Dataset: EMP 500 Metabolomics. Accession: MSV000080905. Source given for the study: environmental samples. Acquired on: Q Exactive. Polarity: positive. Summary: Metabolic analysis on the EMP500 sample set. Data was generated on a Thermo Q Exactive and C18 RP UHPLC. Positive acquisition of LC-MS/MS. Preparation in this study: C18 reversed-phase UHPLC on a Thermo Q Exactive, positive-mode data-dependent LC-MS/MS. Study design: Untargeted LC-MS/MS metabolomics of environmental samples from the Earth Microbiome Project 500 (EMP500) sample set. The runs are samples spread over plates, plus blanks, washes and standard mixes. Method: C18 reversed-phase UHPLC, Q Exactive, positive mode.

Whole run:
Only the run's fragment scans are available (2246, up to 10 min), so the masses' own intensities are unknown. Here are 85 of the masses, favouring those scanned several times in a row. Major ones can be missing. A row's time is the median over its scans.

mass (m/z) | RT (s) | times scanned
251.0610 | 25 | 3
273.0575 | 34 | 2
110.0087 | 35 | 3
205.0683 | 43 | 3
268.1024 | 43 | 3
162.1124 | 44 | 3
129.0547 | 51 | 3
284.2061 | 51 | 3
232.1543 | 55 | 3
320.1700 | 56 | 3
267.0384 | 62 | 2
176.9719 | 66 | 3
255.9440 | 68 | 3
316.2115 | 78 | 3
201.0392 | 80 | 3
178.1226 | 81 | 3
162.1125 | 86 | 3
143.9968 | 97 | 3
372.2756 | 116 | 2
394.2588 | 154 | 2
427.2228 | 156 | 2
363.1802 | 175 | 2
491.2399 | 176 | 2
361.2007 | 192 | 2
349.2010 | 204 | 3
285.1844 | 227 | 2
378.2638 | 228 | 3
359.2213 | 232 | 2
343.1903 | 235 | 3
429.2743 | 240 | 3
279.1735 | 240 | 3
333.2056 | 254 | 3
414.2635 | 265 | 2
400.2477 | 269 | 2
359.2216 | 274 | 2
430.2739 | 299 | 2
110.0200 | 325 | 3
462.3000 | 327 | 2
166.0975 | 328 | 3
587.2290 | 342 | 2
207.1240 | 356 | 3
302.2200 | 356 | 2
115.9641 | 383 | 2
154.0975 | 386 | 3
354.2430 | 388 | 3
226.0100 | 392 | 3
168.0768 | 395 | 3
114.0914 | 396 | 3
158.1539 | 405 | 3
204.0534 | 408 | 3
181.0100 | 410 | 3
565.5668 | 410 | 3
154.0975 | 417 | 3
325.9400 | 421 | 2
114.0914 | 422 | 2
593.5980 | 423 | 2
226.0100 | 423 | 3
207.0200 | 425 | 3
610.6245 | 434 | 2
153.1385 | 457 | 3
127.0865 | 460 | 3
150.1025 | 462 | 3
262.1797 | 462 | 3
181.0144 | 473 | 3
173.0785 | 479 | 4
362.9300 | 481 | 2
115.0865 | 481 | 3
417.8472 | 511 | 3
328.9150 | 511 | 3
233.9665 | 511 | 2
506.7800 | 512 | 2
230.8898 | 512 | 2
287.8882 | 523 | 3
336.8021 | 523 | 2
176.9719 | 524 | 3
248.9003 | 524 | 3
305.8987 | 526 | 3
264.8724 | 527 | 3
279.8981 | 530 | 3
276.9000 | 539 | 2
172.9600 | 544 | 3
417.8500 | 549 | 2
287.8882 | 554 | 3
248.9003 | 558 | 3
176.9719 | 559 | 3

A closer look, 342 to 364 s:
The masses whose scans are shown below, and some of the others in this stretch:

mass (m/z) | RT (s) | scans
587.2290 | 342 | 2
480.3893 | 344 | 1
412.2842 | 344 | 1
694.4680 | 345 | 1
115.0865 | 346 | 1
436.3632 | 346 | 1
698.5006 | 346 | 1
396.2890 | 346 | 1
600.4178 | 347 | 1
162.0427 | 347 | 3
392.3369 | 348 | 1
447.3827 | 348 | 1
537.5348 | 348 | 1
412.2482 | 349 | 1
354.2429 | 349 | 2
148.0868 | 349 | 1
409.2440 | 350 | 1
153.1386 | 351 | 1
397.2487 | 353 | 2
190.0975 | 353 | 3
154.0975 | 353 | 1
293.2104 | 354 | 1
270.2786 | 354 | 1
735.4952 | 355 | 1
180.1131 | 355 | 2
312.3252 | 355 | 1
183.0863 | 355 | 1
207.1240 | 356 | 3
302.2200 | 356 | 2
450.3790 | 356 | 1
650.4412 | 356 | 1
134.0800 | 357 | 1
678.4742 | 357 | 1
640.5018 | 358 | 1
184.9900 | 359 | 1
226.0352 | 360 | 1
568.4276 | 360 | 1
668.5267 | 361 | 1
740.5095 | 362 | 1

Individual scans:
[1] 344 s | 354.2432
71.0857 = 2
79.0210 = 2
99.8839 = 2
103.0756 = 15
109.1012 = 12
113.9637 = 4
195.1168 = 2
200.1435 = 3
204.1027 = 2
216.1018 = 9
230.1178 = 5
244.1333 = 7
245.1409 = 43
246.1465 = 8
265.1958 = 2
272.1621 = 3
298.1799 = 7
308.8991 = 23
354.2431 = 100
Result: Best ion formula, uncertain: C23H32NO2+.
Peak assignments: 354.2431 C23H32NO2+ (precursor) | 298.1799 C19H24NO2+ | 265.1958 C20H25+ | 245.1409 C15H19NO2+• | 244.1333 C15H18NO2+ | 230.1178 C14H16NO2+ | 216.1018 C13H14NO2+ | 204.1027 C12H14NO2+ | 200.1435 C14H18N+ | 195.1168 C15H15+ | 109.1012 C8H13+ | 103.0756 C5H11O2+ | 71.0857 C5H11+

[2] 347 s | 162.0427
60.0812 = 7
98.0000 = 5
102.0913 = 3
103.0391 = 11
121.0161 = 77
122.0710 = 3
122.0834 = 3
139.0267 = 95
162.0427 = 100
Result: Reads as calcium adduct ion (CaC2H10N4O2+).

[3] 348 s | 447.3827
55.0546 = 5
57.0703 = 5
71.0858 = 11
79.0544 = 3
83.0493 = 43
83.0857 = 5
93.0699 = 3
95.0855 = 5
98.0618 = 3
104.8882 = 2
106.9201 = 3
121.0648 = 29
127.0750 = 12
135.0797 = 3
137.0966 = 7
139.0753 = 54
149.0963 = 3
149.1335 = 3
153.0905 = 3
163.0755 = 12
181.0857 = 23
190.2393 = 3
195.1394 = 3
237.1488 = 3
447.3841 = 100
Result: Ion formula C29H51O3+; adduct and structure open.
Peak assignments: 447.3841 C29H51O3+ (precursor) | 237.1488 C14H21O3+ | 181.0857 C10H13O3+ | 163.0755 C10H11O2+ | 153.0905 C9H13O2+ | 149.1335 C11H17+ | 149.0963 C10H13O+ | 139.0753 C8H11O2+ | 137.0966 C9H13O+ | 135.0797 C9H11O+ | 127.0750 C7H11O2+ | 121.0648 C8H9O+ | 95.0855 C7H11+ | 93.0699 C7H9+ | 83.0857 C6H11+ | 83.0493 C5H7O+ | 79.0544 C6H7+ | 71.0858 C5H11+ | 57.0703 C4H9+ | 55.0546 C4H7+

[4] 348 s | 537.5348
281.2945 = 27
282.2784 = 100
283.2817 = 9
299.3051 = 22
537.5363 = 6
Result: [M+H]+ of C34H68N2O2; a weak lead is N-[2-(hexadecanoylamino)ethyl]hexadecanamide, CCCCCCCCCCCCCCCC(=O)NCCNC(=O)CCCCCCCCCCCCCCC or something close to it. Likely class: Fatty Acyls.
Peak assignments: 537.5363 C34H69N2O2+ (precursor) | 299.3051 C18H39N2O+ | 282.2784 C18H36NO+ | 281.2945 C18H37N2+

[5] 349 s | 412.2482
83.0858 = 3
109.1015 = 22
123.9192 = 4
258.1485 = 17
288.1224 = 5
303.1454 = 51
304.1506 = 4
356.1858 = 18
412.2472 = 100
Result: Best ion formula, uncertain: C25H34NO4+.
Peak assignments: 412.2472 C25H34NO4+ (precursor) | 356.1858 C21H26NO4+ | 303.1454 C17H21NO4+• | 288.1224 C16H18NO4+ | 258.1485 C16H20NO2+ | 109.1015 C8H13+ | 83.0858 C6H11+

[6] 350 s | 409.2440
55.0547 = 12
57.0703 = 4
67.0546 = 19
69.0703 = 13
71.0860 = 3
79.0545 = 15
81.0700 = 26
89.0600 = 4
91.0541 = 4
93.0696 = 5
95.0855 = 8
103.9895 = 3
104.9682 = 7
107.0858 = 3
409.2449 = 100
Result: Low-mass fragments fit 107.0858 C8H11+, 95.0855 C7H11+, 93.0696 C7H9+, 91.0541 C7H7+, 89.0600 C4H9O2+, 81.0700 C6H9+, 79.0545 C6H7+, 71.0860 C5H11+, 69.0703 C5H9+, 67.0546 C5H7+, 57.0703 C4H9+, 55.0547 C4H7+. Candidate ion formulas, none certain: C20H33N4O5+, score 0.47; C19H37O9+, score 0.19.

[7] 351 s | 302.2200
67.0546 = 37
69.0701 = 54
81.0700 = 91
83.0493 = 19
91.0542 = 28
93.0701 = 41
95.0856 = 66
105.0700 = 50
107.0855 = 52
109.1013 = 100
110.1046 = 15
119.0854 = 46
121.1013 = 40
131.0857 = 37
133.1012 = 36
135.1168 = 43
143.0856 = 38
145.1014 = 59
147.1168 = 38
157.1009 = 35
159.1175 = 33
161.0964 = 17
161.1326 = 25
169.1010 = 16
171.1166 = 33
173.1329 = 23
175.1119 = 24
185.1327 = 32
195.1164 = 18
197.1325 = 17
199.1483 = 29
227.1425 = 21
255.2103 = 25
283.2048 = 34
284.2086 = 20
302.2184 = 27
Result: Low-mass fragments fit 161.1326 C12H17+, 147.1168 C11H15+, 135.1168 C10H15+, 133.1012 C10H13+, 121.1013 C9H13+, 119.0854 C9H11+, 109.1013 C8H13+, 107.0855 C8H11+, 105.0700 C8H9+, 95.0856 C7H11+, 93.0701 C7H9+, 91.0542 C7H7+, 83.0493 C5H7O+, 81.0700 C6H9+, 69.0701 C5H9+, 67.0546 C5H7+. Candidate ion formulas, none certain: C16H29N3NaO+, score 0.08.

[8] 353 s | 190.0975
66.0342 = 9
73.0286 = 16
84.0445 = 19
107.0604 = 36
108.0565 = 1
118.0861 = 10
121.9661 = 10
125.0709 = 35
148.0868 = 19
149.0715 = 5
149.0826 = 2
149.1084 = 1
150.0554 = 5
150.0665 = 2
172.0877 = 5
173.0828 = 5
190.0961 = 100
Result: C10H12N3O+; most likely C10H11N3O as [M+H]+. No structure assigned.
Possible structures for C10H11N3O [M+H]+ (probability): Cc1cc(C)n2c(=O)cc(C)nc2n1 (in silico), p=0.12 | other, p=0.88
Peak assignments: 190.0961 C10H12N3O+ (precursor) | 172.0877 C10H10N3+ | 150.0665 C7H8N3O+ | 149.0715 C8H9N2O+ | 148.0868 C8H10N3+ | 125.0709 C6H9N2O+ | 107.0604 C6H7N2+ | 84.0445 C4H6NO+ | 66.0342 C4H4N+

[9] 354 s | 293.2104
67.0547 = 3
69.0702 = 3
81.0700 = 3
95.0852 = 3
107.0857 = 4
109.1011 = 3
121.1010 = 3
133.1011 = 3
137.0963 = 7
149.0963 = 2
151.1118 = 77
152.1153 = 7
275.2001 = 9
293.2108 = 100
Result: Ion formula C18H29O3+; adduct and structure open. A better scan would help confirm this.
Peak assignments: 293.2108 C18H29O3+ (precursor) | 275.2001 C18H27O2+ | 151.1118 C10H15O+ | 137.0963 C9H13O+ | 107.0857 C8H11+ | 95.0852 C7H11+ | 67.0547 C5H7+

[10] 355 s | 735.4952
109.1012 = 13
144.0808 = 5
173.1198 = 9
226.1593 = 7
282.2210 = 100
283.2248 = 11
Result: Low-mass fragments fit 144.0808 C10H10N+, 109.1012 C8H13+.

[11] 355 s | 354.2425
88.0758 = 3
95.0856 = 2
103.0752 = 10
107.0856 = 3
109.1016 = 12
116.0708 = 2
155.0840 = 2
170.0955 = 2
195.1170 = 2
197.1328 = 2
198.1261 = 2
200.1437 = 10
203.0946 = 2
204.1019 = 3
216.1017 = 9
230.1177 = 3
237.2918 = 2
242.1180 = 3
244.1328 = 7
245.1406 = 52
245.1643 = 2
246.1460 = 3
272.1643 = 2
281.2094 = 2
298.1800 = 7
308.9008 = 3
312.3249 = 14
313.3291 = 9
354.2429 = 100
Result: Best ion formula, uncertain: C23H32NO2+.
Peak assignments: 354.2429 C23H32NO2+ (precursor) | 298.1800 C19H24NO2+ | 245.1406 C15H19NO2+• | 244.1328 C15H18NO2+ | 242.1180 C15H16NO2+ | 230.1177 C14H16NO2+ | 216.1017 C13H14NO2+ | 204.1019 C12H14NO2+ | 200.1437 C14H18N+ | 197.1328 C15H17+ | 195.1170 C15H15+ | 109.1016 C8H13+ | 107.0856 C8H11+ | 103.0752 C5H11O2+ | 88.0758 C4H10NO+

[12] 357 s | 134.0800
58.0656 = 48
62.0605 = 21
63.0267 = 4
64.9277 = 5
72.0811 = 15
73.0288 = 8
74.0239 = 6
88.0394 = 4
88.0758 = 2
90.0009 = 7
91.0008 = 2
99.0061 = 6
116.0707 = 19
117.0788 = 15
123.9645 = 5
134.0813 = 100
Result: Neutral losses: H2O to 116.0707. Low-mass fragments fit 116.0707 C5H10NO2+, 88.0394 C3H6NO2+, 74.0239 C2H4NO2+, 73.0288 C3H5O2+, 72.0811 C4H10N+, 62.0605 C2H8NO+, 58.0656 C3H8N+.

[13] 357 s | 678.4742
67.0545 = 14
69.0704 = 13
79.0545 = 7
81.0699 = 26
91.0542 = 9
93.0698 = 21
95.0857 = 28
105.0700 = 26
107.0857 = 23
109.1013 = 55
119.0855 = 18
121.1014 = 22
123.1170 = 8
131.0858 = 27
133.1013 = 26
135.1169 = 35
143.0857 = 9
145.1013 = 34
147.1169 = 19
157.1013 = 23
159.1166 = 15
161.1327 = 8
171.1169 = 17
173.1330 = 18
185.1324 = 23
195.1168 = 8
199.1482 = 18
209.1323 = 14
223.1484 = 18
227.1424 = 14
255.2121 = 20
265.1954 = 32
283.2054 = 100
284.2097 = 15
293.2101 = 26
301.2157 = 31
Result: Low-mass fragments fit 173.1330 C13H17+, 171.1169 C13H15+, 161.1327 C12H17+, 159.1166 C12H15+, 157.1013 C12H13+, 147.1169 C11H15+, 143.0857 C11H11+, 135.1169 C10H15+, 133.1013 C10H13+, 123.1170 C9H15+, 121.1014 C9H13+, 119.0855 C9H11+, 109.1013 C8H13+, 107.0857 C8H11+, 105.0700 C8H9+, 95.0857 C7H11+, 93.0698 C7H9+, 91.0542 C7H7+, 81.0699 C6H9+, 79.0545 C6H7+, 69.0704 C5H9+, 67.0545 C5H7+. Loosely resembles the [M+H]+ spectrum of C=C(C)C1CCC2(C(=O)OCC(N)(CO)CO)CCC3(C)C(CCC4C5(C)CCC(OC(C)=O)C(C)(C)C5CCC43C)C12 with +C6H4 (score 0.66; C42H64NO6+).

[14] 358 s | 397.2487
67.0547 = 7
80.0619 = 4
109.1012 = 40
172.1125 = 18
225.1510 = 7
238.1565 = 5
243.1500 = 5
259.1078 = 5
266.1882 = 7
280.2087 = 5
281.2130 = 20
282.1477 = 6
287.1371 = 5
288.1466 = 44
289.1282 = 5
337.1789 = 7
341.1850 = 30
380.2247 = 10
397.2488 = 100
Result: Candidate ion formulas, none certain: C24H33N2O3+, score 0.83. The first would be C24H32N2O3 as [M+H]+. If C24H33N2O3+: fragment formulas: 341.1850 C20H25N2O3+, 337.1789 C22H25O3+, 282.1477 C18H20NO2+, 259.1078 C14H15N2O3+, 243.1500 C15H19N2O+, 172.1125 C12H14N+, 109.1012 C8H13+, 67.0547 C5H7+.

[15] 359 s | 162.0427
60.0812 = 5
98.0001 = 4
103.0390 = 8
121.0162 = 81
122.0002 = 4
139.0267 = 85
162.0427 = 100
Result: Reads as calcium adduct ion (CaC2H10N4O2+).

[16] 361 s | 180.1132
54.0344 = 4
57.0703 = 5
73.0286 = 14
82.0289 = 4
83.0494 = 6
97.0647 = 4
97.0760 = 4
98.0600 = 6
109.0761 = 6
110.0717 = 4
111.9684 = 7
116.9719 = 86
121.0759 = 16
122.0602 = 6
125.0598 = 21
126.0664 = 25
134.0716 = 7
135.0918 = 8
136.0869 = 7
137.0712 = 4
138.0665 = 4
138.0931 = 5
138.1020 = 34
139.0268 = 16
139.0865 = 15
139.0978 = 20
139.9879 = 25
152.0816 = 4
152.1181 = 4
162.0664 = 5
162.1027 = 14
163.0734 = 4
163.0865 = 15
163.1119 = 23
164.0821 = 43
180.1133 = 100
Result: Best ion formula, uncertain: C9H14N3O+.

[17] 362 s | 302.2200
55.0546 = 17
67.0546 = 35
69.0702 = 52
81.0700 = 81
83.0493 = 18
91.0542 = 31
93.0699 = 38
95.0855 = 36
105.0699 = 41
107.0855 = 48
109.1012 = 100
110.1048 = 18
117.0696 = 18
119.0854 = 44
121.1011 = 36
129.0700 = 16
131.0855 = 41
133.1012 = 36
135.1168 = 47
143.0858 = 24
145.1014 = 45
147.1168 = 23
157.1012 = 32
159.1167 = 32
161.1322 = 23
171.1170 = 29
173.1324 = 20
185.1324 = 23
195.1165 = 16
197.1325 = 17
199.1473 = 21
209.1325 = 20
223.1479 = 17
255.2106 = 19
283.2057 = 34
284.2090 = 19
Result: Neutral losses: H2O to 284.2090. Low-mass fragments fit 161.1322 C12H17+, 147.1168 C11H15+, 135.1168 C10H15+, 133.1012 C10H13+, 121.1011 C9H13+, 119.0854 C9H11+, 109.1012 C8H13+, 107.0855 C8H11+, 105.0699 C8H9+, 95.0855 C7H11+, 93.0699 C7H9+, 91.0542 C7H7+, 83.0493 C5H7O+, 81.0700 C6H9+, 69.0702 C5H9+, 67.0546 C5H7+, 55.0546 C4H7+.

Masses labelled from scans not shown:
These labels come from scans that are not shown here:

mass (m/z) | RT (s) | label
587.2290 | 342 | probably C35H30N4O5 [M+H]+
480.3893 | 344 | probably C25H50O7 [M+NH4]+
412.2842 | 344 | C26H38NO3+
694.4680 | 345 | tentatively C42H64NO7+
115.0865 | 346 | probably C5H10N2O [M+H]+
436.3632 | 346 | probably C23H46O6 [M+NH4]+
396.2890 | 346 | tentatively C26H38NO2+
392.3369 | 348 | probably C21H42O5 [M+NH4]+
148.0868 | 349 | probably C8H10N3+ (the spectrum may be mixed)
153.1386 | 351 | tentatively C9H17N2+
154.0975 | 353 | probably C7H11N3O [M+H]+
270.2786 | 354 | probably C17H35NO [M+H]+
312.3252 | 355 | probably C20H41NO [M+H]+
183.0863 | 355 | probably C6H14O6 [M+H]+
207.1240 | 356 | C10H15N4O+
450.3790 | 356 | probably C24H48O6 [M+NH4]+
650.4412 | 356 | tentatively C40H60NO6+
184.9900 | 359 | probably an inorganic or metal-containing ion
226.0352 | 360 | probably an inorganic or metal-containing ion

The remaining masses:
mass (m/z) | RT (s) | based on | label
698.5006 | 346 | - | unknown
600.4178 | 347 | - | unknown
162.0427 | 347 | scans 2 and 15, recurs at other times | probably a calcium adduct ion (perhaps background, or a peak's tail)
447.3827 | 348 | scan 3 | C29H51O3+
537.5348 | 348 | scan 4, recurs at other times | tentatively N-[2-(hexadecanoylamino)ethyl]hexadecanamide or an isomer, C34H68N2O2 [M+H]+, usually a lab contaminant (perhaps background, or a peak's tail)
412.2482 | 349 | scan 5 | tentatively C25H34NO4+
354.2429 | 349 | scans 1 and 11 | tentatively C23H32NO2+
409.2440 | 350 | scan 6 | unknown
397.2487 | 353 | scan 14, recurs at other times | unknown (perhaps background, or a peak's tail)
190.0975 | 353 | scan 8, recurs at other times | probably C10H11N3O [M+H]+ (perhaps background, or a peak's tail)
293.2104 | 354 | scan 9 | probably C18H29O3+
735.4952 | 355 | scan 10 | unknown
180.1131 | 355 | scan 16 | tentatively C9H14N3O+
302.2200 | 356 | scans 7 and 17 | unknown
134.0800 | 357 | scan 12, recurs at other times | unknown (perhaps background, or a peak's tail)
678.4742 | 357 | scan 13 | unknown
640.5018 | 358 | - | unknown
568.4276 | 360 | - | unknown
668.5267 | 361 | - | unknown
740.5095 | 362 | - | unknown